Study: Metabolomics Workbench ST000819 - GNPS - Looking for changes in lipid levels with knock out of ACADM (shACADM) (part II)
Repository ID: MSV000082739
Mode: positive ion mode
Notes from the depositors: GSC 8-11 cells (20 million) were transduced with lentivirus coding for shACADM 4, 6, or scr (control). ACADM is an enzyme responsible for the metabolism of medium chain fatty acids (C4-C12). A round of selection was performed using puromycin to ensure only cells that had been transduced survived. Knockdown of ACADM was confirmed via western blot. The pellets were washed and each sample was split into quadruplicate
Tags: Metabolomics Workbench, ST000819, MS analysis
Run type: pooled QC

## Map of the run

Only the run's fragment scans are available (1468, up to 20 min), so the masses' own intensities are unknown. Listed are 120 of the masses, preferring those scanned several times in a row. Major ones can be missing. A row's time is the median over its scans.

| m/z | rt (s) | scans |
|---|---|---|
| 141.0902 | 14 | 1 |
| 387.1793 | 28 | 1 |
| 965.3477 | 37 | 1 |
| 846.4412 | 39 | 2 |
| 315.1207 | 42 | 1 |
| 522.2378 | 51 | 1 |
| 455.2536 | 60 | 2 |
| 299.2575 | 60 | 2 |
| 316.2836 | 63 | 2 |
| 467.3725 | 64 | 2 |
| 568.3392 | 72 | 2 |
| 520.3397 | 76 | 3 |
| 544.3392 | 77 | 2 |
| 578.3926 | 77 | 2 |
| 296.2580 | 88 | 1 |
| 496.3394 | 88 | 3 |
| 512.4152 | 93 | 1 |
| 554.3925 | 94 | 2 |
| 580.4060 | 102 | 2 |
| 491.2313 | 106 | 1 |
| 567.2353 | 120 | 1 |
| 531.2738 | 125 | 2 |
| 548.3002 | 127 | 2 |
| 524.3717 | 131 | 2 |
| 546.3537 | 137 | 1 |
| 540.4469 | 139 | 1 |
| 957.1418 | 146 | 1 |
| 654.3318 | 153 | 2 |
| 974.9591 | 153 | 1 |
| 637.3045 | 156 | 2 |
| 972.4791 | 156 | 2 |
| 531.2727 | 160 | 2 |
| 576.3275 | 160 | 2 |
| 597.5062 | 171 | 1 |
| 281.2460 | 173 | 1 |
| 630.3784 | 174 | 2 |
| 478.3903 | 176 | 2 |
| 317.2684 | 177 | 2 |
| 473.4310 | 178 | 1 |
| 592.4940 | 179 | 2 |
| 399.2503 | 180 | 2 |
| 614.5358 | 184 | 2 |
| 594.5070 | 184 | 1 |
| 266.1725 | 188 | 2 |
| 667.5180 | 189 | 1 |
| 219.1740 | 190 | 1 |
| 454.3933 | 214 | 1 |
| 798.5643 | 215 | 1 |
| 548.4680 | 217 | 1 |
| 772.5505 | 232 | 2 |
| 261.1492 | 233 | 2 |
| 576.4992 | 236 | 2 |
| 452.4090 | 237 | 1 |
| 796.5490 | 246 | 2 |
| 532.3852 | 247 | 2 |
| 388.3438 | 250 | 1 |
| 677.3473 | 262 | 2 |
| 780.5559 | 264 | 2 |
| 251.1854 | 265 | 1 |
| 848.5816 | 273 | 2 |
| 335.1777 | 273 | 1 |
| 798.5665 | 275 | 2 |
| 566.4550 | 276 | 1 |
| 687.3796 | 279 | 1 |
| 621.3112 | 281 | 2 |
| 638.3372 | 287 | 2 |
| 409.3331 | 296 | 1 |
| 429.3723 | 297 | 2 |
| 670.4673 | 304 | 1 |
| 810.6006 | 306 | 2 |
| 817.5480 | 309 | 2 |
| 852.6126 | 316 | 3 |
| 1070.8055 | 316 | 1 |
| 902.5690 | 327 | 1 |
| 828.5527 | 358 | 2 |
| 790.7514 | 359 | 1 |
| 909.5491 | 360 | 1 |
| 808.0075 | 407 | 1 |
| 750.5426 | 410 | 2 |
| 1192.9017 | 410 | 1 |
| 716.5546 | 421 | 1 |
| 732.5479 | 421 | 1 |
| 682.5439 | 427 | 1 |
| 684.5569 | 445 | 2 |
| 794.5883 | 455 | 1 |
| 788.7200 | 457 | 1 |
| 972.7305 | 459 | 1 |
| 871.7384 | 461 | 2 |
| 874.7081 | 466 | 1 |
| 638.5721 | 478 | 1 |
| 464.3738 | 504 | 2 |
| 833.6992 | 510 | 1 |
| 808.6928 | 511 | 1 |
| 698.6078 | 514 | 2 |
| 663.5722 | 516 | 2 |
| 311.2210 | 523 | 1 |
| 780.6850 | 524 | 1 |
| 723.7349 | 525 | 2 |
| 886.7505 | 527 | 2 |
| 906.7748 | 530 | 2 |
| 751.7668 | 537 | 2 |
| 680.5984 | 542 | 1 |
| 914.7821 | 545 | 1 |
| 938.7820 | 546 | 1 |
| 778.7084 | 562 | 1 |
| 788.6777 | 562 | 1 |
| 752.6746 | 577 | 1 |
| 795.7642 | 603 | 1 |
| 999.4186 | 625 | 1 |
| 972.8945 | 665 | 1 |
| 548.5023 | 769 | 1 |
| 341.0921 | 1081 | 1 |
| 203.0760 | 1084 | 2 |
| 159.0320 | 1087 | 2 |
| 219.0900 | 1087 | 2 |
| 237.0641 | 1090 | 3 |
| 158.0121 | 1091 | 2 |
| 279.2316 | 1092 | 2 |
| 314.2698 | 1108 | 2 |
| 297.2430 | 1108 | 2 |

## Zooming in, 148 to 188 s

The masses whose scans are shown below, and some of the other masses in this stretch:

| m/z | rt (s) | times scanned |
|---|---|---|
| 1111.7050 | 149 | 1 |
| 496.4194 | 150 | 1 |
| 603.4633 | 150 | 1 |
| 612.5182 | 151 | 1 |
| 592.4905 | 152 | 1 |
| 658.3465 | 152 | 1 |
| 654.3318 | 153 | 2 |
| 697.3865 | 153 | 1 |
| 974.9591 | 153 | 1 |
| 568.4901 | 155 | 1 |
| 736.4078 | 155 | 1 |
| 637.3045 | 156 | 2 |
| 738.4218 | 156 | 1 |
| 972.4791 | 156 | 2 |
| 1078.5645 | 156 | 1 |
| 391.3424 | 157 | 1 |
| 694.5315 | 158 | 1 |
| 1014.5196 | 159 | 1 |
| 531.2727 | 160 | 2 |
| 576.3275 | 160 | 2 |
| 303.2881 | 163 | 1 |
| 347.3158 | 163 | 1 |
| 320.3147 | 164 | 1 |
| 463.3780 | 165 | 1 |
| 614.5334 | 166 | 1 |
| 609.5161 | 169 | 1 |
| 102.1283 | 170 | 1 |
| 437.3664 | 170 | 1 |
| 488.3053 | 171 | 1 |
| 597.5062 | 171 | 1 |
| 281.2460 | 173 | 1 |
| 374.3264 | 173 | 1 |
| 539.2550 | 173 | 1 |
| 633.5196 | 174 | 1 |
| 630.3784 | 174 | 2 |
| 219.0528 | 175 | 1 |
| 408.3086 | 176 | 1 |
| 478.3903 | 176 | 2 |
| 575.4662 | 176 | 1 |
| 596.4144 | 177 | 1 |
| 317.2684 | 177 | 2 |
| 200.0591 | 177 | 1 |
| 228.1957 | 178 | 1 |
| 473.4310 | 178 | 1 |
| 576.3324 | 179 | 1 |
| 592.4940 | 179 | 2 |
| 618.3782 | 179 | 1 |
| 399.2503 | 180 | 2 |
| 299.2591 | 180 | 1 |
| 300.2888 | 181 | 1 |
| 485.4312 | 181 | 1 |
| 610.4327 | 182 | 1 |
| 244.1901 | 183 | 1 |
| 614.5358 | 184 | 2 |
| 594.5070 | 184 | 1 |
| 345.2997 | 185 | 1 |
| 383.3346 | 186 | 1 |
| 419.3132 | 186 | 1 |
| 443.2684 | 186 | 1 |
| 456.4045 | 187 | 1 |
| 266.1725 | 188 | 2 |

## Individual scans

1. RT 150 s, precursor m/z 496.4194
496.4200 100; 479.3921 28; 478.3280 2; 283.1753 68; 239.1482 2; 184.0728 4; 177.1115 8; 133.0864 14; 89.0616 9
Ion C26H58NO7+, likely [M+NH4]+ of C26H54O7; structure open. Likely class: Organooxygen compounds.
Assigned peaks: m/z 283.1753 C12H27O7+; m/z 496.4200 C26H58NO7+ precursor

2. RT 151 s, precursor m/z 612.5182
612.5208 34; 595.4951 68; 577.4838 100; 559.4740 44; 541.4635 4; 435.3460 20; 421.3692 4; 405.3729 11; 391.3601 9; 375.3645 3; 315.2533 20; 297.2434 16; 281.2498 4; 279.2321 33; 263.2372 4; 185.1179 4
Ion C36H70NO6+, likely [M+NH4]+ of C36H66O6; structure open.
Assigned peaks: m/z 279.2321 C18H31O2+; m/z 281.2498 C18H33O2+; m/z 297.2434 C18H33O3+; m/z 315.2533 C18H35O4+; m/z 391.3601 C26H47O2+; m/z 405.3729 C27H49O2+; m/z 421.3692 C27H49O3+; m/z 541.4635 C36H61O3+; m/z 559.4740 C36H63O4+; m/z 577.4838 C36H65O5+; m/z 595.4951 C36H67O6+; m/z 612.5208 C36H70NO6+ precursor

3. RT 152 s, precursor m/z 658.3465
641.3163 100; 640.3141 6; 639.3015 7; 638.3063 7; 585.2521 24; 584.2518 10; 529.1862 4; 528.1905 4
Tentative formulas, best first: C41H47F3NO3+, score 0.17. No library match.

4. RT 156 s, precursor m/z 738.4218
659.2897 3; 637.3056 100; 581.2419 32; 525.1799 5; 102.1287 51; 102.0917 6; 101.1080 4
Small ions: 102.1287 C6H16N+. Tentative formulas, best first: C42H60NO10+, score 0.26. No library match.

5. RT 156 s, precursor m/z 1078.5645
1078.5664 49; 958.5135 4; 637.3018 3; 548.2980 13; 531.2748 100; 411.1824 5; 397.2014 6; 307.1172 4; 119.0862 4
Ion formula probably C66H80NO12+. Another ion of the same compound would help confirm this. Some main peaks are unassigned, so the spectrum may be mixed.

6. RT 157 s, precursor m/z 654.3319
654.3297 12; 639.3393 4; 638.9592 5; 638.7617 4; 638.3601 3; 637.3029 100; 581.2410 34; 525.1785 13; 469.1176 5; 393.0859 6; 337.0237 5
Ion formula probably C33H54NO8P2+. This scan alone may not settle the call.

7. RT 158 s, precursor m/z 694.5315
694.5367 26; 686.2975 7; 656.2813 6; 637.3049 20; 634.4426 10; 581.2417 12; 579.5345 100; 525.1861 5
Tentative formulas, best first: C37H78NO6P2+, score 0.10. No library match.

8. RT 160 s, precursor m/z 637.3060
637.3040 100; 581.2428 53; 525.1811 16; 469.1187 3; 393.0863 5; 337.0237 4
Ion formula probably C33H51O8P2+. Another ion of the same compound would help confirm this.
Assigned peaks: m/z 337.0237 C11H15O8P2+; m/z 393.0863 C15H23O8P2+; m/z 469.1187 C21H27O8P2+; m/z 525.1811 C25H35O8P2+; m/z 581.2428 C29H43O8P2+; m/z 637.3040 C33H51O8P2+ precursor

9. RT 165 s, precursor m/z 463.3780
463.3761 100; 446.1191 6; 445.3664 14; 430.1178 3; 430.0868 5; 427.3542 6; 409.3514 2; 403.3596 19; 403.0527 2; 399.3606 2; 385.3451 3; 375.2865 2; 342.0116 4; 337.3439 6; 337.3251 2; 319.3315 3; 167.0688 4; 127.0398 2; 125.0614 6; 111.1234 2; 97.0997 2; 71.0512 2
Neutral losses: C2H4O2 to 403.3596. Small ions: 127.0398 C6H7O3+. No formula scored well. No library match.

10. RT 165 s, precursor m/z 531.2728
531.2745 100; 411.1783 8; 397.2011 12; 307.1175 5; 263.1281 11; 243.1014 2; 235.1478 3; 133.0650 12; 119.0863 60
Ion formula probably C33H39O6+. Another ion of the same compound would help confirm this.
Assigned peaks: m/z 119.0863 C9H11+; m/z 133.0650 C9H9O+; m/z 235.1478 C18H19+; m/z 263.1281 C15H19O4+; m/z 307.1175 C16H19O6+; m/z 397.2011 C24H29O5+; m/z 531.2745 C33H39O6+ precursor

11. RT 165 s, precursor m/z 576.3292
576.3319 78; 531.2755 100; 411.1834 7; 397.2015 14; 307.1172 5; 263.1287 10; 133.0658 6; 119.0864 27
Neutral losses: C2H7N to 531.2755. Small ions: 119.0864 C9H11+. No formula scored well. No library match.

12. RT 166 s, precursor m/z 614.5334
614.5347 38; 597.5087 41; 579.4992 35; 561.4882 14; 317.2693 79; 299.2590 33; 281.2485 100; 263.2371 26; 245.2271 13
Ion C36H72NO6+, likely [M+NH4]+ of C36H68O6; structure open.
Assigned peaks: m/z 245.2271 C18H29+; m/z 263.2371 C18H31O+; m/z 281.2485 C18H33O2+; m/z 299.2590 C18H35O3+; m/z 317.2693 C18H37O4+; m/z 561.4882 C36H65O4+; m/z 579.4992 C36H67O5+; m/z 597.5087 C36H69O6+; m/z 614.5347 C36H72NO6+ precursor

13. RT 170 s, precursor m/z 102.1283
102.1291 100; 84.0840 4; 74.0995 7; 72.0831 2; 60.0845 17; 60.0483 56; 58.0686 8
Ion formula probably C6H16N+.

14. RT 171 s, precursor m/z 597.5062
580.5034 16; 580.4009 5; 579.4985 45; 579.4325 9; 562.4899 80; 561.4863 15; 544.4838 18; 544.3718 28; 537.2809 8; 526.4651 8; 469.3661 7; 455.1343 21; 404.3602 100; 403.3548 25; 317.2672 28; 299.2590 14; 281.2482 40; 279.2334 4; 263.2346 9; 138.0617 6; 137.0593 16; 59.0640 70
Neutral losses: H2O to 579.4985, 2 H2O to 561.4863. No formula scored well. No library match.

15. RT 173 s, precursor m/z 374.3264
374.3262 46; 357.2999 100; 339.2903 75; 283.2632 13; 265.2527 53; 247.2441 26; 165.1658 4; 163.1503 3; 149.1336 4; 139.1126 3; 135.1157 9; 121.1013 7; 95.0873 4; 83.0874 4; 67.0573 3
Lipid MG 18:1 (C21H40O4, [M+NH4]+); chains and positions are not fixed.
Assigned peaks: m/z 121.1013 C9H13+; m/z 247.2441 C18H31+; m/z 265.2527 C18H33O+; m/z 283.2632 C18H35O2+; m/z 339.2903 C21H39O3+; m/z 357.2999 C21H41O4+; m/z 374.3262 C21H44NO4+ precursor

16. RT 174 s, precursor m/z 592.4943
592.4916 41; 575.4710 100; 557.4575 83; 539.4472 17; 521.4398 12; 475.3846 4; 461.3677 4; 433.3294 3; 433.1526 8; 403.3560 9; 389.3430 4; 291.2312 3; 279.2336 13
Ion C36H66NO5+, likely [M+NH4]+ of C36H62O5; structure open.
Assigned peaks: m/z 279.2336 C18H31O2+; m/z 403.3560 C27H47O2+; m/z 521.4398 C36H57O2+; m/z 539.4472 C36H59O3+; m/z 557.4575 C36H61O4+; m/z 575.4710 C36H63O5+; m/z 592.4916 C36H66NO5+ precursor

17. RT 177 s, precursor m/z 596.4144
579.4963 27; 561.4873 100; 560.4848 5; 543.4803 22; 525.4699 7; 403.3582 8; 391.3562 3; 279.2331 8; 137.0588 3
Ion formula probably C33H58NO8+. Some main peaks are unassigned, so the spectrum may be mixed.

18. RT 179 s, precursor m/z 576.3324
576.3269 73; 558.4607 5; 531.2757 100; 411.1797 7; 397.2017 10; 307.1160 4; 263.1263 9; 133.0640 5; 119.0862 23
Neutral losses: C2H7N to 531.2757. Small ions: 119.0862 C9H11+. No formula scored well. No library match.

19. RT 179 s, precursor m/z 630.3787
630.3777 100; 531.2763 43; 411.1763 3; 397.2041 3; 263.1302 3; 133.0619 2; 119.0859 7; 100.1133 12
Small ions: 119.0859 C9H11+, 100.1133 C6H14N+. No formula scored well. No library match.

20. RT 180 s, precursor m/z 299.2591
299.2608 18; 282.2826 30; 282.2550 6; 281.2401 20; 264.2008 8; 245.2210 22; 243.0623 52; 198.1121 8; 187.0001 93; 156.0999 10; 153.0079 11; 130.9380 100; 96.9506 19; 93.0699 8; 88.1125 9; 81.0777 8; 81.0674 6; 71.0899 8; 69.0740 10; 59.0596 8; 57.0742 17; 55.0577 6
Small ions: 93.0699 C7H9+, 88.1125 C5H14N+. No formula scored well. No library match.

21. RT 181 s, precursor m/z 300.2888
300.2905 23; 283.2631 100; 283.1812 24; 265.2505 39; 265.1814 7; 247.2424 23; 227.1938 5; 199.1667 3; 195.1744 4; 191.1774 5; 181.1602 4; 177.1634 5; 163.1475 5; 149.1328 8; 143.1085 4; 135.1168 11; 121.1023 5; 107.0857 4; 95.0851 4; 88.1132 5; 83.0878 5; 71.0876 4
Ion formula probably C18H38NO2+. Another ion of the same compound would help confirm this.
Assigned peaks: m/z 95.0851 C7H11+; m/z 121.1023 C9H13+; m/z 135.1168 C10H15+; m/z 149.1328 C11H17+; m/z 247.2424 C18H31+; m/z 283.2631 C18H35O2+; m/z 300.2905 C18H38NO2+ precursor

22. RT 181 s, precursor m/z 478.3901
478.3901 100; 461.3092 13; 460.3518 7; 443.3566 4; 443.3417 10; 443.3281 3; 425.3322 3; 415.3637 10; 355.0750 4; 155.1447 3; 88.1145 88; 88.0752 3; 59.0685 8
Ion formula probably C29H52NO4+. This scan alone may not settle the call.

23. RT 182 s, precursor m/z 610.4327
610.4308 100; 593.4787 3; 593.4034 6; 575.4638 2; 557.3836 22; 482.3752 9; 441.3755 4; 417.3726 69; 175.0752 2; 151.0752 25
Ion C34H60NO8+, likely [M+NH4]+ of C34H56O8; structure open. Likely class: Prenol lipids.
Assigned peaks: m/z 151.0752 C9H11O2+; m/z 417.3726 C28H49O2+; m/z 441.3755 C30H49O2+; m/z 482.3752 C32H50O3+•; m/z 557.3836 C34H53O6+; m/z 593.4034 C34H57O8+; m/z 610.4308 C34H60NO8+ precursor
Chance of each structure for C34H56O8 [M+NH4]+: Cc1c(OC2OC(C(=O)O)C(O)C(O)C2O)cc2c(c1C)OC(C)(CCCC(C)CCCC(C)CCCC(C)C)CC2 (in silico) 0.19; other 0.81

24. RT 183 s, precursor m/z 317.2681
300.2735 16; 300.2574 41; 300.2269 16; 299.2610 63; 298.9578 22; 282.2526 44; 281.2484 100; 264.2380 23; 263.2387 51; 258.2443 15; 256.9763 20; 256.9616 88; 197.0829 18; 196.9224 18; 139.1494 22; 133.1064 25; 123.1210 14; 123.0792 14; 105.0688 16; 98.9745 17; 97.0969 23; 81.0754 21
Ion formula C18H37O4+; adduct and structure open.

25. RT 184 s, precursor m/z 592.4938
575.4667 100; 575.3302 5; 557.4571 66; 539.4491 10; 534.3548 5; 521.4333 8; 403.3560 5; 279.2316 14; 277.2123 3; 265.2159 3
Ion C36H66NO5+, likely [M+NH4]+ of C36H62O5; structure open.
Assigned peaks: m/z 279.2316 C18H31O2+; m/z 403.3560 C27H47O2+; m/z 539.4491 C36H59O3+; m/z 557.4571 C36H61O4+; m/z 575.4667 C36H63O5+

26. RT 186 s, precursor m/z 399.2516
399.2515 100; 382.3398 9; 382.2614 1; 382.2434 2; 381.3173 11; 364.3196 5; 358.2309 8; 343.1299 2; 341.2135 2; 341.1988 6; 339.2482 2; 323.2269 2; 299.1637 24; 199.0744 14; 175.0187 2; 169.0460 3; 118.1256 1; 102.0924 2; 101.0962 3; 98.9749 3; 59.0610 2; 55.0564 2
[M+H]+ of C18H39O7P; best candidate, uncertain: Tri(butoxyethyl)phosphate, CCCCOCCOP(=O)(OCCOCCCC)OCCOCCCC.

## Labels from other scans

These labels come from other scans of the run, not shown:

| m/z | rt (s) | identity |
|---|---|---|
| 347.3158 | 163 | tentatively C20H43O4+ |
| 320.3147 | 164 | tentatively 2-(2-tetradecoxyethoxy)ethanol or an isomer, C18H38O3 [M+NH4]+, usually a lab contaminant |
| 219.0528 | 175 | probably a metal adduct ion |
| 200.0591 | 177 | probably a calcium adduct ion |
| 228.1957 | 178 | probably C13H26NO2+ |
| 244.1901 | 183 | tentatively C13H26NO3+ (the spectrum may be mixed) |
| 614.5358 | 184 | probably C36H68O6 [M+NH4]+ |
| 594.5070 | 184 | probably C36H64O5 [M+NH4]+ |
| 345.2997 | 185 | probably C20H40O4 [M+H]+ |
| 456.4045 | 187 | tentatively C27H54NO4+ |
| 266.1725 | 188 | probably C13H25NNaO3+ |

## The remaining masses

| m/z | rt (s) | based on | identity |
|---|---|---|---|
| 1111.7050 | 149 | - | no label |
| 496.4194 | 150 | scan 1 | probably C26H54O7 [M+NH4]+ |
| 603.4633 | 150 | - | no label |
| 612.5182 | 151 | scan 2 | probably C36H66O6 [M+NH4]+ |
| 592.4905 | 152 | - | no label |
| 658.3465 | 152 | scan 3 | no label |
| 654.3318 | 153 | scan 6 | tentatively C33H54NO8P2+ |
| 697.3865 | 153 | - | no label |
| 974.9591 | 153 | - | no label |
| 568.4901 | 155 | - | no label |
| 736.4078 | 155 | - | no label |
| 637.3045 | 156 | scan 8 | tentatively C33H51O8P2+ |
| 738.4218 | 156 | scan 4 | no label |
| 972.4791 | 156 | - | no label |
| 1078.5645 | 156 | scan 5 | tentatively C66H80NO12+ (the spectrum may be mixed) |
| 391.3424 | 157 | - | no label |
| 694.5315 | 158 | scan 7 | no label |
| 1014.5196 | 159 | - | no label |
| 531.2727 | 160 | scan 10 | tentatively C33H39O6+ |
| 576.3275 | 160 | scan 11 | no label |
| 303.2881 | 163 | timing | probably [M+H]+ of the molecule that gives 320.3147 (tentatively 2-(2-tetradecoxyethoxy)ethanol or an isomer), usually a lab contaminant |
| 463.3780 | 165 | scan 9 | no label |
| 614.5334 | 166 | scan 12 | probably C36H68O6 [M+NH4]+ |
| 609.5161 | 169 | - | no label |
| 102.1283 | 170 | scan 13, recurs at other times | tentatively C6H16N+ (perhaps background, or a peak's tail) |
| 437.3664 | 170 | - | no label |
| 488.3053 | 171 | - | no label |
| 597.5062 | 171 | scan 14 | no label |
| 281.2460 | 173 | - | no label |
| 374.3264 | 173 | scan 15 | MG 18:1, C21H40O4 [M+NH4]+ |
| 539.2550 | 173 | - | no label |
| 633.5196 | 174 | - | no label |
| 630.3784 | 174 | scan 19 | no label |
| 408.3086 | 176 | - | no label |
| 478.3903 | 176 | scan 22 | tentatively C29H52NO4+ |
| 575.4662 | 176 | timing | probably [M+H]+ of the molecule that gives 592.4940 (C36H62O5) |
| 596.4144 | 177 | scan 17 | tentatively C33H58NO8+ (the spectrum may be mixed) |
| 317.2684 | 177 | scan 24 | probably C18H37O4+ |
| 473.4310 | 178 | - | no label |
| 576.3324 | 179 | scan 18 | no label |
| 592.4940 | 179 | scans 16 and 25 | probably C36H62O5 [M+NH4]+ |
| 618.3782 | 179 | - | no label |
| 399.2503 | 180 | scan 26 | tentatively Tri(butoxyethyl)phosphate, C18H39O7P [M+H]+, usually a lab contaminant |
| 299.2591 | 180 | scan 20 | no label |
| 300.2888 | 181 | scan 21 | tentatively C18H38NO2+ |
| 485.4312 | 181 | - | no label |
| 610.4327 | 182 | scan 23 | probably C34H56O8 [M+NH4]+ |
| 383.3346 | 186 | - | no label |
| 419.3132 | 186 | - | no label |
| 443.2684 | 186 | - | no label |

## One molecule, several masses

- At 164 s, 2 masses probably come from one molecule, tentatively 2-(2-tetradecoxyethoxy)ethanol or an isomer (C18H38O3), usually a lab contaminant: 320.3147 [M+NH4]+ and 303.2881 [M+H]+.
- At 179 s, 2 masses probably come from one molecule, C36H62O5: 592.4940 [M+NH4]+ and 575.4662 [M+H]+.